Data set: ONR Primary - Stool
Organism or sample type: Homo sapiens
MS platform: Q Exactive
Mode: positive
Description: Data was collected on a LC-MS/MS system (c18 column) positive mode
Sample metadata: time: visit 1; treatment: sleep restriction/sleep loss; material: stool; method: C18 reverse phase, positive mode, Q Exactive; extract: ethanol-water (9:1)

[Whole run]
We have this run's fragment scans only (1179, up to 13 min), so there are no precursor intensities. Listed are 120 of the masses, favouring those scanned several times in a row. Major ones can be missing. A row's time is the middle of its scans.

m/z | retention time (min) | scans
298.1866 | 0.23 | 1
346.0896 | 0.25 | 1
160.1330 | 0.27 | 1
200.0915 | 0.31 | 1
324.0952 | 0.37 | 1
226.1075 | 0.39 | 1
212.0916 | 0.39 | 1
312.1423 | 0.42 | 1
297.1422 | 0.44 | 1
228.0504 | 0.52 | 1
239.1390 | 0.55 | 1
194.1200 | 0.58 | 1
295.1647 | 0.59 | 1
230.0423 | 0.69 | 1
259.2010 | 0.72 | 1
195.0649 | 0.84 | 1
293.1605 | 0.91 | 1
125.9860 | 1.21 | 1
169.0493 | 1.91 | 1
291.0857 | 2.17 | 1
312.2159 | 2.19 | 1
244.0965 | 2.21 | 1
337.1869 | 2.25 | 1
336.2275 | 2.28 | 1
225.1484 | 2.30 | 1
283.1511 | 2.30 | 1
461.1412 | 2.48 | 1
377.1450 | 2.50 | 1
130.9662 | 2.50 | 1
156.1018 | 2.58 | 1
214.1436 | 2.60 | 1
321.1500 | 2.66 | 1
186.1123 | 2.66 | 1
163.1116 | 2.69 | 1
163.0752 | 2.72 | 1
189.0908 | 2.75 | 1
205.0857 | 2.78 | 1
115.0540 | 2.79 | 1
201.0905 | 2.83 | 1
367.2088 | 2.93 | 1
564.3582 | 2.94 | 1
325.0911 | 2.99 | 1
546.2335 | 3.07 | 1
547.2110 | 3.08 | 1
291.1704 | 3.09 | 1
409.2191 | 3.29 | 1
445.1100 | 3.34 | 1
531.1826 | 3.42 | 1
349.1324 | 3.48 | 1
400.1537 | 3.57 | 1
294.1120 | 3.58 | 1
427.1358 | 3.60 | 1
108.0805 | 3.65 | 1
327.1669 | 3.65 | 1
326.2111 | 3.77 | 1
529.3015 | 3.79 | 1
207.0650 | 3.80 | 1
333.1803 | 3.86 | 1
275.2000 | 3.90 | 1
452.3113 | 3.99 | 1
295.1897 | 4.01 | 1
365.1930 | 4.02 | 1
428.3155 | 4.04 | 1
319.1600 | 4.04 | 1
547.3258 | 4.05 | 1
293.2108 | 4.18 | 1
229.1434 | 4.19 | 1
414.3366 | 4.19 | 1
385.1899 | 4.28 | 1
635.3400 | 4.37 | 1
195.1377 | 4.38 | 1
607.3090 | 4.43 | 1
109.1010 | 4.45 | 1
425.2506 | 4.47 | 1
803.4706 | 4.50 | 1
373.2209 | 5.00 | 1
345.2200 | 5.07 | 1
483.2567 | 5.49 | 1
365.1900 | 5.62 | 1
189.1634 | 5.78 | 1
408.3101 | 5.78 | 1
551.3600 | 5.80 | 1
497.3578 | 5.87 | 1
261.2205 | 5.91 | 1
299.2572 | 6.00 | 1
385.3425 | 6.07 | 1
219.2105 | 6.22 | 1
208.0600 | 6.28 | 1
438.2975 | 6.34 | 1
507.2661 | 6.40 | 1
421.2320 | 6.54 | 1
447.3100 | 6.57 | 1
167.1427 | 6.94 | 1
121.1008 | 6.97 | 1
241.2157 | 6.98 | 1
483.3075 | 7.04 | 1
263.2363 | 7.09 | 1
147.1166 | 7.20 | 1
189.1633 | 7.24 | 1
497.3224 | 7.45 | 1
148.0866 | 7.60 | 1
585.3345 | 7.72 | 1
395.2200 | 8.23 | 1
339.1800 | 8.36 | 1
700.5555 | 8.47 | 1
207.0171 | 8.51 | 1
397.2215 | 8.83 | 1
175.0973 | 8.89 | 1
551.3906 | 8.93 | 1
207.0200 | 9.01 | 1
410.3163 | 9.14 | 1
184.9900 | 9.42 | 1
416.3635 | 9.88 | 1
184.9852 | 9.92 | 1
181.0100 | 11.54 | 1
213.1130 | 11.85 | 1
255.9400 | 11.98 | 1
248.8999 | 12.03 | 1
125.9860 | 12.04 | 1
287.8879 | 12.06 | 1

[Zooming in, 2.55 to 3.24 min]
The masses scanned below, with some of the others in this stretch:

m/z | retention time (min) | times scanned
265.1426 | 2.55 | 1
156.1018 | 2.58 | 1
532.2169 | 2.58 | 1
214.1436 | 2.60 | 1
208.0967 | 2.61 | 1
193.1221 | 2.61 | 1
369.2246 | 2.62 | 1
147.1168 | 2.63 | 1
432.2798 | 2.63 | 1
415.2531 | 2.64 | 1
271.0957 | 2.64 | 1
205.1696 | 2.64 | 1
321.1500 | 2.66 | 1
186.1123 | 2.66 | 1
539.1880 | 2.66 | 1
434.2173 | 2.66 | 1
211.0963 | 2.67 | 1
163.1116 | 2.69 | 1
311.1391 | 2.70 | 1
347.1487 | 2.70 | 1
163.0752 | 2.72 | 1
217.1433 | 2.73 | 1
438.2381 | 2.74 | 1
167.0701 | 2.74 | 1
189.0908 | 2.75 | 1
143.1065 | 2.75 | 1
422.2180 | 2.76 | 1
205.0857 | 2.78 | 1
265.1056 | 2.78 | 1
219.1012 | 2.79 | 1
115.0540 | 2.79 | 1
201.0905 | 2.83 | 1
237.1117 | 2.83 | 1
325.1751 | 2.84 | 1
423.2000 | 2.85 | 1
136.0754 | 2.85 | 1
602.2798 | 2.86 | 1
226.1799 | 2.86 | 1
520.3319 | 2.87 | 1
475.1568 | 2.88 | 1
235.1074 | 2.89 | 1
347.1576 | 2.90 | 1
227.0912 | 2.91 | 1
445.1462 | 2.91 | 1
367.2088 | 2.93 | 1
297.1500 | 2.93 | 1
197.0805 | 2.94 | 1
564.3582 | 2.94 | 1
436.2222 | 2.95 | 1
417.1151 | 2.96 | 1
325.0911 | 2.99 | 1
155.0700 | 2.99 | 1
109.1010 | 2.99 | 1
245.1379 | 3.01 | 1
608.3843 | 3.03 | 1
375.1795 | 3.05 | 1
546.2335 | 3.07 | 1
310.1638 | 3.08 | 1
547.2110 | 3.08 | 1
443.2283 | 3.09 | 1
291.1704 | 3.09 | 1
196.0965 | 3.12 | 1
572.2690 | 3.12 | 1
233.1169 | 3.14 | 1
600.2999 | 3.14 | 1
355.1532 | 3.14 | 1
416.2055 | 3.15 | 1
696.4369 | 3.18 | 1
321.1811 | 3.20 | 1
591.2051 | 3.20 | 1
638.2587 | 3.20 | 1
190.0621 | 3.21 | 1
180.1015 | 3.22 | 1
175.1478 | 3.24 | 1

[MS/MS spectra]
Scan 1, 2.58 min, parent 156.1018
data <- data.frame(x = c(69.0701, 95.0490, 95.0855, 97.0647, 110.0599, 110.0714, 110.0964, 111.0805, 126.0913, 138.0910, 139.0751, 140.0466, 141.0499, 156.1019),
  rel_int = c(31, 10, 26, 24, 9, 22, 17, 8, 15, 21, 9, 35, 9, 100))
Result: Composition C8H14NO2+; not identified further. Estimated probability 0.99.
Annotated peaks:
- 156.1019 = C8H14NO2+ (precursor)
- 139.0751 = C8H11O2+ (loss of NH3)
- 138.0910 = C8H12NO+ (loss of H2O)
- 126.0913 = C7H12NO+ (loss of CH2O)
- 111.0805 = C7H11O+ (loss of CH3NO)
- 110.0964 = C7H12N+ (loss of CH2O2)
- 110.0599 = C6H8NO+ (loss of C2H6O)
- 97.0647 = C6H9O+ (loss of C2H5NO)
- 95.0855 = C7H11+ (loss of CH3NO2)
- 95.0490 = C6H7O+ (loss of C2H7NO)
- 69.0701 = C5H9+ (loss of C3H5NO2)

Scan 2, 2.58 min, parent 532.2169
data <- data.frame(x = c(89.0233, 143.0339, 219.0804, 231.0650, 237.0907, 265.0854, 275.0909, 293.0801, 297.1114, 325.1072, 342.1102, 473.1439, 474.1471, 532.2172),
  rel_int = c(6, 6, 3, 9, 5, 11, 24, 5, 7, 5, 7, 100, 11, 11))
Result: Neutral losses: C3H9N to 473.1439. Candidate ion formulas, none certain: C27H34NO10+ 0.78. Top candidate: [M+NH4]+ of C27H30O10. Assuming C27H34NO10+: fragment formulas: 473.1439 C24H25O10+, 325.1072 C19H17O5+, 297.1114 C18H17O4+, 293.0801 C18H13O4+, 275.0909 C15H15O5+, 265.0854 C17H13O3+, 237.0907 C16H13O2+, 231.0650 C13H11O4+, 143.0339 C6H7O4+, 89.0233 C3H5O3+. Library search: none.

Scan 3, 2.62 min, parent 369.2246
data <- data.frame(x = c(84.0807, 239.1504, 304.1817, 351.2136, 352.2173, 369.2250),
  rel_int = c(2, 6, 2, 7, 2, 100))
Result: Neutral losses: H2O to 351.2136. Small ions: 84.0807 C5H10N+. Often a marker: 84.0807 (lysine or pipecolate immonium); isomers are possible. Formula: undetermined. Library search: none.

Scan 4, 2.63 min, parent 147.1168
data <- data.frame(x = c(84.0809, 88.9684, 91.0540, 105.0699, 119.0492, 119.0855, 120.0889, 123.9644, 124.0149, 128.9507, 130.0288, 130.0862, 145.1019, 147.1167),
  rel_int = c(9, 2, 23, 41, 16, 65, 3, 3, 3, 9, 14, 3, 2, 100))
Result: Neutral losses: C2H4 to 119.0855, C3H6 to 105.0699, C4H8 to 91.0540. Small ions: 119.0855 C9H11+, 105.0699 C8H9+, 91.0540 C7H7+. Often a marker: 91.0540 (benzyl or tropylium); isomers are possible. Formula: undetermined. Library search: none.

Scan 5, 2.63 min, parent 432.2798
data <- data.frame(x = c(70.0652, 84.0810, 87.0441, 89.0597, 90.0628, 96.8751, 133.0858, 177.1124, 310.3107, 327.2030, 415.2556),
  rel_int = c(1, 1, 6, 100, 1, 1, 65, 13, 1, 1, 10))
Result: Likely Nonaethylene glycol, OCCOCCOCCOCCOCCOCCOCCOCCOCCO (C18H38O10, [M+NH4]+). Estimated probability 0.88. Class: Organooxygen compounds.
Candidates for C18H38O10 [M+NH4]+, with the chance of each:
- 88% Nonaethylene glycol, OCCOCCOCCOCCOCCOCCOCCOCCOCCO
- 12% something else
Annotated peaks:
- 177.1124 = C8H17O4+
- 133.0858 = C6H13O3+
- 89.0597 = C4H9O2+
- 87.0441 = C4H7O2+

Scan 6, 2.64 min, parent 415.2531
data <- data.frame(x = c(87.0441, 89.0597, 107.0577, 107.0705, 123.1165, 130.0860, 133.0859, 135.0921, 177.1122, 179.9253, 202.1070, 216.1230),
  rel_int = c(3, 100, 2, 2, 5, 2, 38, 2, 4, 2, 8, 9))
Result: Elutes with scan 5, and together they fit one molecule, C18H38O10, as [M+NH4]+ there and [M+H]+ here. Best structure, with high confidence: Nonaethylene glycol, OCCOCCOCCOCCOCCOCCOCCOCCOCCO (C18H38O10, [M+H]+). Estimated probability 0.91. Class: Organooxygen compounds.
Candidates for C18H38O10 [M+H]+, with the chance of each:
- 91% Nonaethylene glycol, OCCOCCOCCOCCOCCOCCOCCOCCOCCO
- 9% something else
Annotated peaks:
- 133.0859 = C6H13O3+
- 123.1165 = C9H15+
- 89.0597 = C4H9O2+

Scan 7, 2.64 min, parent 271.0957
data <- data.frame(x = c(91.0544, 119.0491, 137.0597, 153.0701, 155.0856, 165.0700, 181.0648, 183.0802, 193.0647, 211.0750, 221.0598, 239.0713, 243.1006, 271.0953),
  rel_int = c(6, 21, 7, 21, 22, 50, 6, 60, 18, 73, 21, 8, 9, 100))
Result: [M+H]+ of C16H14O4; a weak lead is COc1cc(C=Cc2ccc(O)c(C=O)c2)ccc1O or something close to it. Estimated probability 0.50. Class: Stilbenes.
Candidates for C16H14O4 [M+H]+, with the chance of each:
- 12% COc1cc(C=Cc2ccc(O)c(C=O)c2)ccc1O
- 5% COc1cc(C=Cc2ccc(O)cc2)cc(C=O)c1O (in silico)
- 83% something else
Annotated peaks:
- 271.0953 = C16H15O4+ (precursor)
- 243.1006 = C15H15O3+ (loss of CO)
- 221.0598 = C15H9O2+
- 211.0750 = C14H11O2+ (loss of C2H4O2)
- 193.0647 = C14H9O+ (loss of C2H6O3)
- 183.0802 = C13H11O+ (loss of C3H4O3)
- 181.0648 = C13H9O+ (loss of C3H6O3)
- 165.0700 = C13H9+
- 155.0856 = C12H11+
- 153.0701 = C12H9+
- 137.0597 = C8H9O2+
- 119.0491 = C8H7O+
- 91.0544 = C7H7+

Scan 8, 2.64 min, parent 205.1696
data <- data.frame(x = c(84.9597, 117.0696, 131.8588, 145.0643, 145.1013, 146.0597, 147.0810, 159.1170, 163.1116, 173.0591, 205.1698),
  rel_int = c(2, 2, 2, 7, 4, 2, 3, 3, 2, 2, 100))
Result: Small ions: 159.1170 C12H15+, 145.1013 C11H13+, 117.0696 C9H9+. Formula: undetermined. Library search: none.

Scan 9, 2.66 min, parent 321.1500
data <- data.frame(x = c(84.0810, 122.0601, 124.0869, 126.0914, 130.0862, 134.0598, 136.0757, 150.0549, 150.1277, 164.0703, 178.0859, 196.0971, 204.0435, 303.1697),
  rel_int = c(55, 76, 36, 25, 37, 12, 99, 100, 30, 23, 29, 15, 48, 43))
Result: Small ions: 124.0869 C6H10N3+, 84.0810 C5H10N+. Often a marker: 84.0810 (lysine or pipecolate immonium); isomers are possible. Formula: undetermined. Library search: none.

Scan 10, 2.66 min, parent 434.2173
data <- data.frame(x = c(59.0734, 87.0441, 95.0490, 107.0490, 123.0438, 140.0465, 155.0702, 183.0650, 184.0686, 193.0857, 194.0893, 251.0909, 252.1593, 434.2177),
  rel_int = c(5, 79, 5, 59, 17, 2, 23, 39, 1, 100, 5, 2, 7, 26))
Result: Candidate ion formulas, none certain: C23H32NO7+ 0.84. Assuming C23H32NO7+: peaks explained: 252.1593 C14H22NO3+, 193.0857 C11H13O3+, 183.0650 C9H11O4+, 155.0702 C8H11O3+, 123.0438 C7H7O2+, 107.0490 C7H7O+, 95.0490 C6H7O+, 87.0441 C4H7O2+. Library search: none.

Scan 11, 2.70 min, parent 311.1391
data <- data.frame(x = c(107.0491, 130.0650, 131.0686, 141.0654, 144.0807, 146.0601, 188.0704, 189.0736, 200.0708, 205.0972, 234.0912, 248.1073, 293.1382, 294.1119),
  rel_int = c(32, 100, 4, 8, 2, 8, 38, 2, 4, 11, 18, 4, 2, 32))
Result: [M+H]+ of C18H18N2O3; a weak lead is O=C(O)C(Cc1c[nH]c2ccccc12)NCc1ccc(O)cc1 or something close to it. Estimated probability 0.52.
Candidates for C18H18N2O3 [M+H]+, with the chance of each:
- 31% O=C(O)C(Cc1c[nH]c2ccccc12)NCc1ccc(O)cc1
- 69% something else
Annotated peaks:
- 294.1119 = C18H16NO3+ (loss of NH3)
- 234.0912 = C16H12NO+ (loss of C2H7NO2)
- 205.0972 = C11H13N2O2+
- 188.0704 = C11H10NO2+
- 146.0601 = C9H8NO+
- 141.0654 = C6H9N2O2+
- 130.0650 = C9H8N+
- 107.0491 = C7H7O+

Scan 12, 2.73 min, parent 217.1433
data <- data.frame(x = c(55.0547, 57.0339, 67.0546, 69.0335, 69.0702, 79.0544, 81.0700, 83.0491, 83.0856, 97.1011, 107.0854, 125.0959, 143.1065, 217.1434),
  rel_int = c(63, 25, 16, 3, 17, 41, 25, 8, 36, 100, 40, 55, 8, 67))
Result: Tentatively the lipid MG 8:0;O (C11H22O5, [M+H-H2O]+). Estimated probability 0.57.
Annotated peaks:
- 217.1434 = C11H21O4+ (precursor)
- 143.1065 = C8H15O2+ (loss of C3H6O2)
- 125.0959 = C8H13O+ (loss of C3H8O3)
- 107.0854 = C8H11+
- 97.1011 = C7H13+
- 83.0856 = C6H11+
- 83.0491 = C5H7O+
- 81.0700 = C6H9+
- 79.0544 = C6H7+
- 69.0702 = C5H9+
- 67.0546 = C5H7+
- 57.0339 = C3H5O+
- 55.0547 = C4H7+

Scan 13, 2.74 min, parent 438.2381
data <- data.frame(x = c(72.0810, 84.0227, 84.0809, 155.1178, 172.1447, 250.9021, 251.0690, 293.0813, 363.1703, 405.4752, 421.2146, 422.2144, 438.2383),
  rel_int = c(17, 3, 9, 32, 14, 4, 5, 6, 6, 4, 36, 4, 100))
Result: Composition C25H32N3O4+; not identified further. Estimated probability 1.00.
Annotated peaks:
- 438.2383 = C25H32N3O4+ (precursor)
- 363.1703 = C22H23N2O3+ (loss of C3H9NO)
- 293.0813 = C18H13O4+
- 251.0690 = C14H9N3O2+•
- 172.1447 = C8H18N3O+
- 155.1178 = C8H15N2O+
- 84.0809 = C5H10N+
- 72.0810 = C4H10N+

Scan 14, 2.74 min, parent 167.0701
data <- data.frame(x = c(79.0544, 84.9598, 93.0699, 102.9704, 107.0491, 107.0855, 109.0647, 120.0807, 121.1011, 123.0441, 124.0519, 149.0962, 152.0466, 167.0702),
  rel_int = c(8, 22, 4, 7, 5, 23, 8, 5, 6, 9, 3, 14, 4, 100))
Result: Neutral losses: C2H4O2 to 107.0491, C2H2O3 to 93.0699. Small ions: 123.0441 C7H7O2+, 109.0647 C7H9O+, 107.0855 C8H11+, 107.0491 C7H7O+, 93.0699 C7H9+, 79.0544 C6H7+. Formula: undetermined. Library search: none.

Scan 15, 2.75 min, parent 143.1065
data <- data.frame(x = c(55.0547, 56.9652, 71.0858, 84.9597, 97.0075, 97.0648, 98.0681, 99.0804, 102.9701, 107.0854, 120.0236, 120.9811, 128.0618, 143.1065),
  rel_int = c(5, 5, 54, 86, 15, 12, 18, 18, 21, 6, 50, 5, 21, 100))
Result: Composition C8H15O2+; not identified further. A better scan would help confirm this. Much of the strong signal is not assigned to this ion.

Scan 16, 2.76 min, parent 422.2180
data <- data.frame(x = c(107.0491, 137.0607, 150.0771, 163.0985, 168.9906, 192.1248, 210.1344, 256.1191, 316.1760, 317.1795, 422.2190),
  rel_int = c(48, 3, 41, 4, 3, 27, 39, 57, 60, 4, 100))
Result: Best ion formula, uncertain: C23H28N5O3+. Estimated probability 0.51.
Annotated peaks:
- 422.2190 = C23H28N5O3+ (precursor)
- 316.1760 = C16H22N5O2+
- 256.1191 = C13H14N5O+
- 210.1344 = C9H16N5O+
- 192.1248 = C9H14N5+
- 163.0985 = C8H11N4+
- 150.0771 = C6H8N5+
- 107.0491 = C7H7O+

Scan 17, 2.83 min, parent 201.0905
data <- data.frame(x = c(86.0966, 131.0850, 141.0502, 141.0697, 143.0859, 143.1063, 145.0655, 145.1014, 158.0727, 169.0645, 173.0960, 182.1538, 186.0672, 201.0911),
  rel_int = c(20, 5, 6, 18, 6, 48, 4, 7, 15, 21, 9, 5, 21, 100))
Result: Neutral losses: CO to 173.0960, CH4O to 169.0645, C2H4O2 to 141.0697. Small ions: 145.1014 C11H13+, 143.0859 C11H11+, 141.0697 C11H9+, 131.0850 C10H11+, 86.0966 C5H12N+. Often a marker: 86.0966 (leucine or isoleucine immonium); isomers are possible. Formula: undetermined. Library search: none.

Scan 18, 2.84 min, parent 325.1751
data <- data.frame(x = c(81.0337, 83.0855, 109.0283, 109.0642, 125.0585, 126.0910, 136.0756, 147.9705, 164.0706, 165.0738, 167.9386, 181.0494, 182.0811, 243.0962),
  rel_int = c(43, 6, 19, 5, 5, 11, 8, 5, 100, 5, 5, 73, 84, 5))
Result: Best ion formula, uncertain: C16H25N2O5+. Estimated probability 0.61.
Annotated peaks:
- 182.0811 = C9H12NO3+
- 181.0494 = C9H9O4+
- 164.0706 = C9H10NO2+
- 136.0756 = C8H10NO+
- 126.0910 = C7H12NO+
- 109.0642 = C7H9O+
- 109.0283 = C6H5O2+
- 83.0855 = C6H11+
- 81.0337 = C5H5O+

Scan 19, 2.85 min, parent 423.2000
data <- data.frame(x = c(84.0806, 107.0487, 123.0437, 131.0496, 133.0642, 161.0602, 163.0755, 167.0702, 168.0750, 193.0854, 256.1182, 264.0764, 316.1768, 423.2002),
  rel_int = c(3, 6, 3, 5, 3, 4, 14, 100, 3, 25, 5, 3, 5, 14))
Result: [M+H]+ of C22H30O8; best candidate, uncertain: 5,5'-Dimethoxysecoisolariciresinol, COc1cc(CC(CO)C(CO)Cc2cc(OC)c(O)c(OC)c2)cc(OC)c1O. Estimated probability 0.53. Class: Dibenzylbutane lignans.
Candidates for C22H30O8 [M+H]+, with the chance of each:
- 53% 5,5'-Dimethoxysecoisolariciresinol, COc1cc(CC(CO)C(CO)Cc2cc(OC)c(O)c(OC)c2)cc(OC)c1O
- 4% COc1cc(CC(O)C(O)CC(O)CCc2cc(OC)c(O)c(OC)c2)ccc1O
- 43% something else
Annotated peaks:
- 423.2002 = C22H31O8+ (precursor)
- 193.0854 = C11H13O3+
- 167.0702 = C9H11O3+
- 163.0755 = C10H11O2+
- 161.0602 = C10H9O2+
- 131.0496 = C9H7O+
- 107.0487 = C7H7O+

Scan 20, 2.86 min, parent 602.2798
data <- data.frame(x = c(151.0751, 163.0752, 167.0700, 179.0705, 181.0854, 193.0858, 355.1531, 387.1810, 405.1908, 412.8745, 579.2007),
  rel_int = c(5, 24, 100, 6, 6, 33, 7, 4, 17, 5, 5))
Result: [M+NH4]+ of C28H40O13; a weak lead is COc1cc(CC(CO)C(COC2OC(CO)C(O)C(O)C2O)Cc2cc(OC)c(O)c(OC)c2)cc(OC)c1O or something close to it. Estimated probability 0.51. Class: Lignan glycosides.
Candidates for C28H40O13 [M+NH4]+, with the chance of each:
- 23% COc1cc(CC(CO)C(COC2OC(CO)C(O)C(O)C2O)Cc2cc(OC)c(O)c(OC)c2)cc(OC)c1O
- 4% COCC(Cc1cc(OC)c(O)c(OC)c1)C(COC1OC(CO)C(O)C(O)C1O)Cc1cc(O)c(O)c(OC)c1
- 3% COc1cc(CC(CO)C(CO)Cc2cc(OC)c(OC3OC(CO)C(O)C(O)C3O)c(OC)c2)cc(OC)c1O
- 70% something else
Annotated peaks:
- 405.1908 = C22H29O7+
- 193.0858 = C11H13O3+
- 181.0854 = C10H13O3+
- 179.0705 = C10H11O3+
- 167.0700 = C9H11O3+
- 163.0752 = C10H11O2+
- 151.0751 = C9H11O2+

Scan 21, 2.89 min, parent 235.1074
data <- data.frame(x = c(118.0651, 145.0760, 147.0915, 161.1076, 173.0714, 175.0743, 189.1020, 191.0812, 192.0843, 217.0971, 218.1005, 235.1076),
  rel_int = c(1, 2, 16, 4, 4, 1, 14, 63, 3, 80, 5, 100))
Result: [M+H]+ of C12H14N2O3; best candidate, uncertain: 4-(2-hydroxyethyl)-6,7-dimethyl-1H-quinoxaline-2,3-dione, Cc1cc2[nH]c(=O)c(=O)n(CCO)c2cc1C. Estimated probability 0.56.
Candidates for C12H14N2O3 [M+H]+, with the chance of each:
- 56% 4-(2-hydroxyethyl)-6,7-dimethyl-1H-quinoxaline-2,3-dione, Cc1cc2[nH]c(=O)c(=O)n(CCO)c2cc1C
- 44% something else
Annotated peaks:
- 235.1076 = C12H15N2O3+ (precursor)
- 217.0971 = C12H13N2O2+ (loss of H2O)
- 191.0812 = C10H11N2O2+ (loss of C2H4O)
- 189.1020 = C11H13N2O+ (loss of CH2O2)
- 173.0714 = C10H9N2O+ (loss of C2H6O2)
- 161.1076 = C10H13N2+ (loss of C2H2O3)
- 147.0915 = C9H11N2+ (loss of C3H4O3)

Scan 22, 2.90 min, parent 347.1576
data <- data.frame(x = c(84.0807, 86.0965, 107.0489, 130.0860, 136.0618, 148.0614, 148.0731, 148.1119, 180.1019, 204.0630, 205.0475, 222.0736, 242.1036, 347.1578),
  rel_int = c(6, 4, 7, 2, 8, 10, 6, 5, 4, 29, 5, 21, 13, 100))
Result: Likely formula C16H24N2O5 ([M+Na]+, ion C16H24N2NaO5+). A better scan would help confirm this. Estimated probability 0.86.
Annotated peaks:
- 347.1578 = C16H24N2NaO5+ (precursor)
- 222.0736 = C9H13NNaO4+
- 205.0475 = C9H10NaO4+
- 204.0630 = C9H11NNaO3+
- 180.1019 = C10H14NO2+
- 148.1119 = C10H14N+
- 148.0731 = C7H11NNaO+
- 130.0860 = C6H12NO2+
- 107.0489 = C7H7O+
- 86.0965 = C5H12N+
- 84.0807 = C5H10N+

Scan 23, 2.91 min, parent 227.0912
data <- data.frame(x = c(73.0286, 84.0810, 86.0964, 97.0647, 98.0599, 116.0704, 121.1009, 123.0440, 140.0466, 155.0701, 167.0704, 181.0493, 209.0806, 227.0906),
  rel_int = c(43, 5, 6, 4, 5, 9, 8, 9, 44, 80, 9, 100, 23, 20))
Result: [M+H]+ of C11H14O5; best candidate, uncertain: COc1cc(C(=O)CCO)cc(OC)c1O. Estimated probability 0.59. Class: Organooxygen compounds.
Candidates for C11H14O5 [M+H]+, with the chance of each:
- 59% COc1cc(C(=O)CCO)cc(OC)c1O
- 41% something else
Annotated peaks:
- 227.0906 = C11H15O5+ (precursor)
- 209.0806 = C11H13O4+ (loss of H2O)
- 181.0493 = C9H9O4+ (loss of C2H6O)
- 167.0704 = C9H11O3+ (loss of C2H4O2)
- 155.0701 = C8H11O3+ (loss of C3H4O2)
- 140.0466 = C7H8O3+•
- 123.0440 = C7H7O2+
- 121.1009 = C9H13+
- 97.0647 = C6H9O+
- 73.0286 = C3H5O2+

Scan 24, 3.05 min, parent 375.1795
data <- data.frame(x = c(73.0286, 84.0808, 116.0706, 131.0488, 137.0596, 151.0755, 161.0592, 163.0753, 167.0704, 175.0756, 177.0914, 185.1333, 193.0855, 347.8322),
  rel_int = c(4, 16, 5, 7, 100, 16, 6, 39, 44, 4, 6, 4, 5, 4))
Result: Small ions: 167.0704 C9H11O3+, 151.0755 C9H11O2+, 84.0808 C5H10N+. Often a marker: 84.0808 (lysine or pipecolate immonium); isomers are possible. Formula: undetermined. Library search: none.

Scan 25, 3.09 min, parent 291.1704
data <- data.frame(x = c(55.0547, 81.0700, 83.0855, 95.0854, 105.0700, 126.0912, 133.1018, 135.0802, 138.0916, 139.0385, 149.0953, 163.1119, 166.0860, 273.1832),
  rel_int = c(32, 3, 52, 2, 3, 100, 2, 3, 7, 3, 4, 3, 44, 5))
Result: Best ion formula, uncertain: C16H23N2O3+. Estimated probability 0.68.
Annotated peaks:
- 166.0860 = C9H12NO2+
- 149.0953 = C10H13O+
- 138.0916 = C8H12NO+
- 126.0912 = C7H12NO+
- 83.0855 = C6H11+
- 55.0547 = C4H7+

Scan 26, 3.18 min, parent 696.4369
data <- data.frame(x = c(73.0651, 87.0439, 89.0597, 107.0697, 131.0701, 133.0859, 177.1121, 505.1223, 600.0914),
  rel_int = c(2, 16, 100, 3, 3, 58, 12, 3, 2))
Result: [M+NH4]+ of C30H62O16; best candidate, uncertain: HO-PEG15-OH, OCCOCCOCCOCCOCCOCCOCCOCCOCCOCCOCCOCCOCCOCCOCCO. Estimated probability 0.54. Class: Organooxygen compounds.
Candidates for C30H62O16 [M+NH4]+, with the chance of each:
- 54% HO-PEG15-OH, OCCOCCOCCOCCOCCOCCOCCOCCOCCOCCOCCOCCOCCOCCOCCO
- 46% something else
Annotated peaks:
- 177.1121 = C8H17O4+
- 133.0859 = C6H13O3+
- 89.0597 = C4H9O2+
- 87.0439 = C4H7O2+

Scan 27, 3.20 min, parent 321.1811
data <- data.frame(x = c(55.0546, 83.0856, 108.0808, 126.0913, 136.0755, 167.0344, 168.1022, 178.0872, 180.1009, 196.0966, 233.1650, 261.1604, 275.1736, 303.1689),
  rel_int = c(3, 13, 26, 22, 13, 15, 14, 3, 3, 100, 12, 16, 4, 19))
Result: Best ion formula, uncertain: C17H25N2O4+. Estimated probability 0.81.
Annotated peaks:
- 261.1604 = C15H21N2O2+ (loss of C2H4O2)
- 233.1650 = C14H21N2O+ (loss of C3H4O3)
- 196.0966 = C10H14NO3+
- 168.1022 = C9H14NO2+
- 167.0344 = C8H7O4+
- 136.0755 = C8H10NO+
- 126.0913 = C7H12NO+
- 108.0808 = C7H10N+
- 83.0856 = C6H11+

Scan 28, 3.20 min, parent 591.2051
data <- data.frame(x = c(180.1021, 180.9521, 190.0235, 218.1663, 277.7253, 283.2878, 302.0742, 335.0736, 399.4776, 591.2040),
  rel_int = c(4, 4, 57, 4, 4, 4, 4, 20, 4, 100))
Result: Best ion formula, uncertain: C27H36NaO13+. A better scan would help confirm this. Estimated probability 0.73.
Annotated peaks:
- 591.2040 = C27H36NaO13+ (precursor)
- 335.0736 = C14H16NaO8+
- 190.0235 = C8H7NaO4+•

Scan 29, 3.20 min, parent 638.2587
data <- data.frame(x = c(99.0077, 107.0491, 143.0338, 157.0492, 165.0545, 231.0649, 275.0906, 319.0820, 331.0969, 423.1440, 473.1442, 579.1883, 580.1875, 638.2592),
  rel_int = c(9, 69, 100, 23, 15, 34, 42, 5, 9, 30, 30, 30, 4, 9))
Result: Small ions: 143.0338 C6H7O4+, 107.0491 C7H7O+, 99.0077 C4H3O3+. Formula: undetermined. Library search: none.

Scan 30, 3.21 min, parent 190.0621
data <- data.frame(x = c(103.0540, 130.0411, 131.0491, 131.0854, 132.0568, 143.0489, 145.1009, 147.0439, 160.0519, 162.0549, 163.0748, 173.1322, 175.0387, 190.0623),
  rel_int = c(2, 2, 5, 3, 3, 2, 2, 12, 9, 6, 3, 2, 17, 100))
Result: Likely calcium adduct ion: CaC5H14N2O3+. Estimated probability 0.51.

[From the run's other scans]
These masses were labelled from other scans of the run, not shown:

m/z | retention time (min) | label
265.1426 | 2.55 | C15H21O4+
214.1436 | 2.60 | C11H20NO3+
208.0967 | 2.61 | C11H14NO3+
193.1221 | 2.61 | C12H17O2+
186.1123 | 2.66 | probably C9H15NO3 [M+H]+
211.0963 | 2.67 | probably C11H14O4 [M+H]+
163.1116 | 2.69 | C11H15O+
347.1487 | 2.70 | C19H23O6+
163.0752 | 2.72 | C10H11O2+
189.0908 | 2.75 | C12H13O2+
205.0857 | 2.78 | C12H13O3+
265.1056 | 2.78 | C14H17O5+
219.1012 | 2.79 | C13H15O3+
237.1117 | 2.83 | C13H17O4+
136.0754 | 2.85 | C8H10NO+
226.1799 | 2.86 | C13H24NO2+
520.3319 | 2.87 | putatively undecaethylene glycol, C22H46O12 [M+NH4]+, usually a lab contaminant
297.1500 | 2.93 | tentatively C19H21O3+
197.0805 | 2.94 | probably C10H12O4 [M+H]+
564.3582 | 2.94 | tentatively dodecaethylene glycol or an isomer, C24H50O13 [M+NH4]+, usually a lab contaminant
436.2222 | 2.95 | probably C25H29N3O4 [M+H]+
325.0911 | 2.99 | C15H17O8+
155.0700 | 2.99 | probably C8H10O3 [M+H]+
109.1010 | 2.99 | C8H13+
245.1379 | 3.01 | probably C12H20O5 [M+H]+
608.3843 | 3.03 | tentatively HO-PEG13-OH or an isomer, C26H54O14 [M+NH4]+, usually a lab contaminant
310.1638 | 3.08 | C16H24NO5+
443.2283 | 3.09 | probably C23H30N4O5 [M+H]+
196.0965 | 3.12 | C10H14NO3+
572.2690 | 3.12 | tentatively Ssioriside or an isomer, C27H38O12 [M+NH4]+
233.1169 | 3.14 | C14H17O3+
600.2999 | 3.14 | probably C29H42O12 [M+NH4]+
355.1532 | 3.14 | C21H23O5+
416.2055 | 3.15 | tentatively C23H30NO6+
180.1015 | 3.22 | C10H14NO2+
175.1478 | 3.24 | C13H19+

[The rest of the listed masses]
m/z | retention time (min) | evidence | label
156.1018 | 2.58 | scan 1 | C8H14NO2+
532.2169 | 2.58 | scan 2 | not assigned
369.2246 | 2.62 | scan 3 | not assigned
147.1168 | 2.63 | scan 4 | not assigned
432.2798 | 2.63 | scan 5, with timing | probably [M+NH4]+ of the molecule that gives 415.2531 (Nonaethylene glycol), usually a lab contaminant
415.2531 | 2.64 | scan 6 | Nonaethylene glycol, C18H38O10 [M+H]+, usually a lab contaminant
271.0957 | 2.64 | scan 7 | tentatively COc1cc(C=Cc2ccc(O)c(C=O)c2)ccc1O or an isomer, C16H14O4 [M+H]+
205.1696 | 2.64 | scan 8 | not assigned
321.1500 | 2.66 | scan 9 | not assigned
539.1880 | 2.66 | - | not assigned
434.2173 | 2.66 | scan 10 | not assigned
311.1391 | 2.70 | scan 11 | tentatively O=C(O)C(Cc1c[nH]c2ccccc12)NCc1ccc(O)cc1 or an isomer, C18H18N2O3 [M+H]+
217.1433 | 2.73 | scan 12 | tentatively MG 8:0;O, C11H22O5 [M+H-H2O]+
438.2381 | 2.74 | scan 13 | C25H32N3O4+
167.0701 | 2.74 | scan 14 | not assigned
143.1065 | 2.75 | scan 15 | probably C8H15O2+ (the spectrum may be mixed)
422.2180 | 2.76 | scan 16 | tentatively C23H28N5O3+
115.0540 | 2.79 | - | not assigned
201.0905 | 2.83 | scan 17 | not assigned
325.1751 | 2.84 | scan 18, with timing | probably [M+H]+ of the molecule that gives 347.1576 (C16H24N2O5)
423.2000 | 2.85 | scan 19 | tentatively 5,5'-Dimethoxysecoisolariciresinol, C22H30O8 [M+H]+
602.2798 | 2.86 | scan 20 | tentatively COc1cc(CC(CO)C(COC2OC(CO)C(O)C(O)C2O)Cc2cc(OC)c(O)c(OC)c2)cc(OC)c1O or an isomer, C28H40O13 [M+NH4]+
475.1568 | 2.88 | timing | probably [2M+Na]+ of the molecule that gives 227.0912 (tentatively COc1cc(C(=O)CCO)cc(OC)c1O)
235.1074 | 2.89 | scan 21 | tentatively 4-(2-hydroxyethyl)-6,7-dimethyl-1H-quinoxaline-2,3-dione, C12H14N2O3 [M+H]+
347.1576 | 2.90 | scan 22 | probably C16H24N2O5 [M+Na]+
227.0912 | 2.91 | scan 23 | tentatively COc1cc(C(=O)CCO)cc(OC)c1O, C11H14O5 [M+H]+
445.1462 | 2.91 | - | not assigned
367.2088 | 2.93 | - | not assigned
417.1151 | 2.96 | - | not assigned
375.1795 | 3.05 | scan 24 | not assigned
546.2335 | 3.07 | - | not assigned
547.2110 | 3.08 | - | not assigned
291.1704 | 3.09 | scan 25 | tentatively C16H23N2O3+
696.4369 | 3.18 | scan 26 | tentatively HO-PEG15-OH, C30H62O16 [M+NH4]+, usually a lab contaminant
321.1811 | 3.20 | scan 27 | tentatively C17H25N2O4+
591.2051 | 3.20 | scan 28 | tentatively C27H36NaO13+
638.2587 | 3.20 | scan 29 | not assigned
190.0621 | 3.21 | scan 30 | probably a calcium adduct ion

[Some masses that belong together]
- At 2.64 min, 2 masses probably come from one molecule, Nonaethylene glycol (C18H38O10), usually a lab contaminant: 415.2531 [M+H]+ and 432.2798 [M+NH4]+.
- At 2.90 min, 2 masses probably come from one molecule, C16H24N2O5: 347.1576 [M+Na]+ and 325.1751 [M+H]+.
- At 2.91 min, 2 masses probably come from one molecule, tentatively COc1cc(C(=O)CCO)cc(OC)c1O (C11H14O5): 227.0912 [M+H]+ and 475.1568 [2M+Na]+.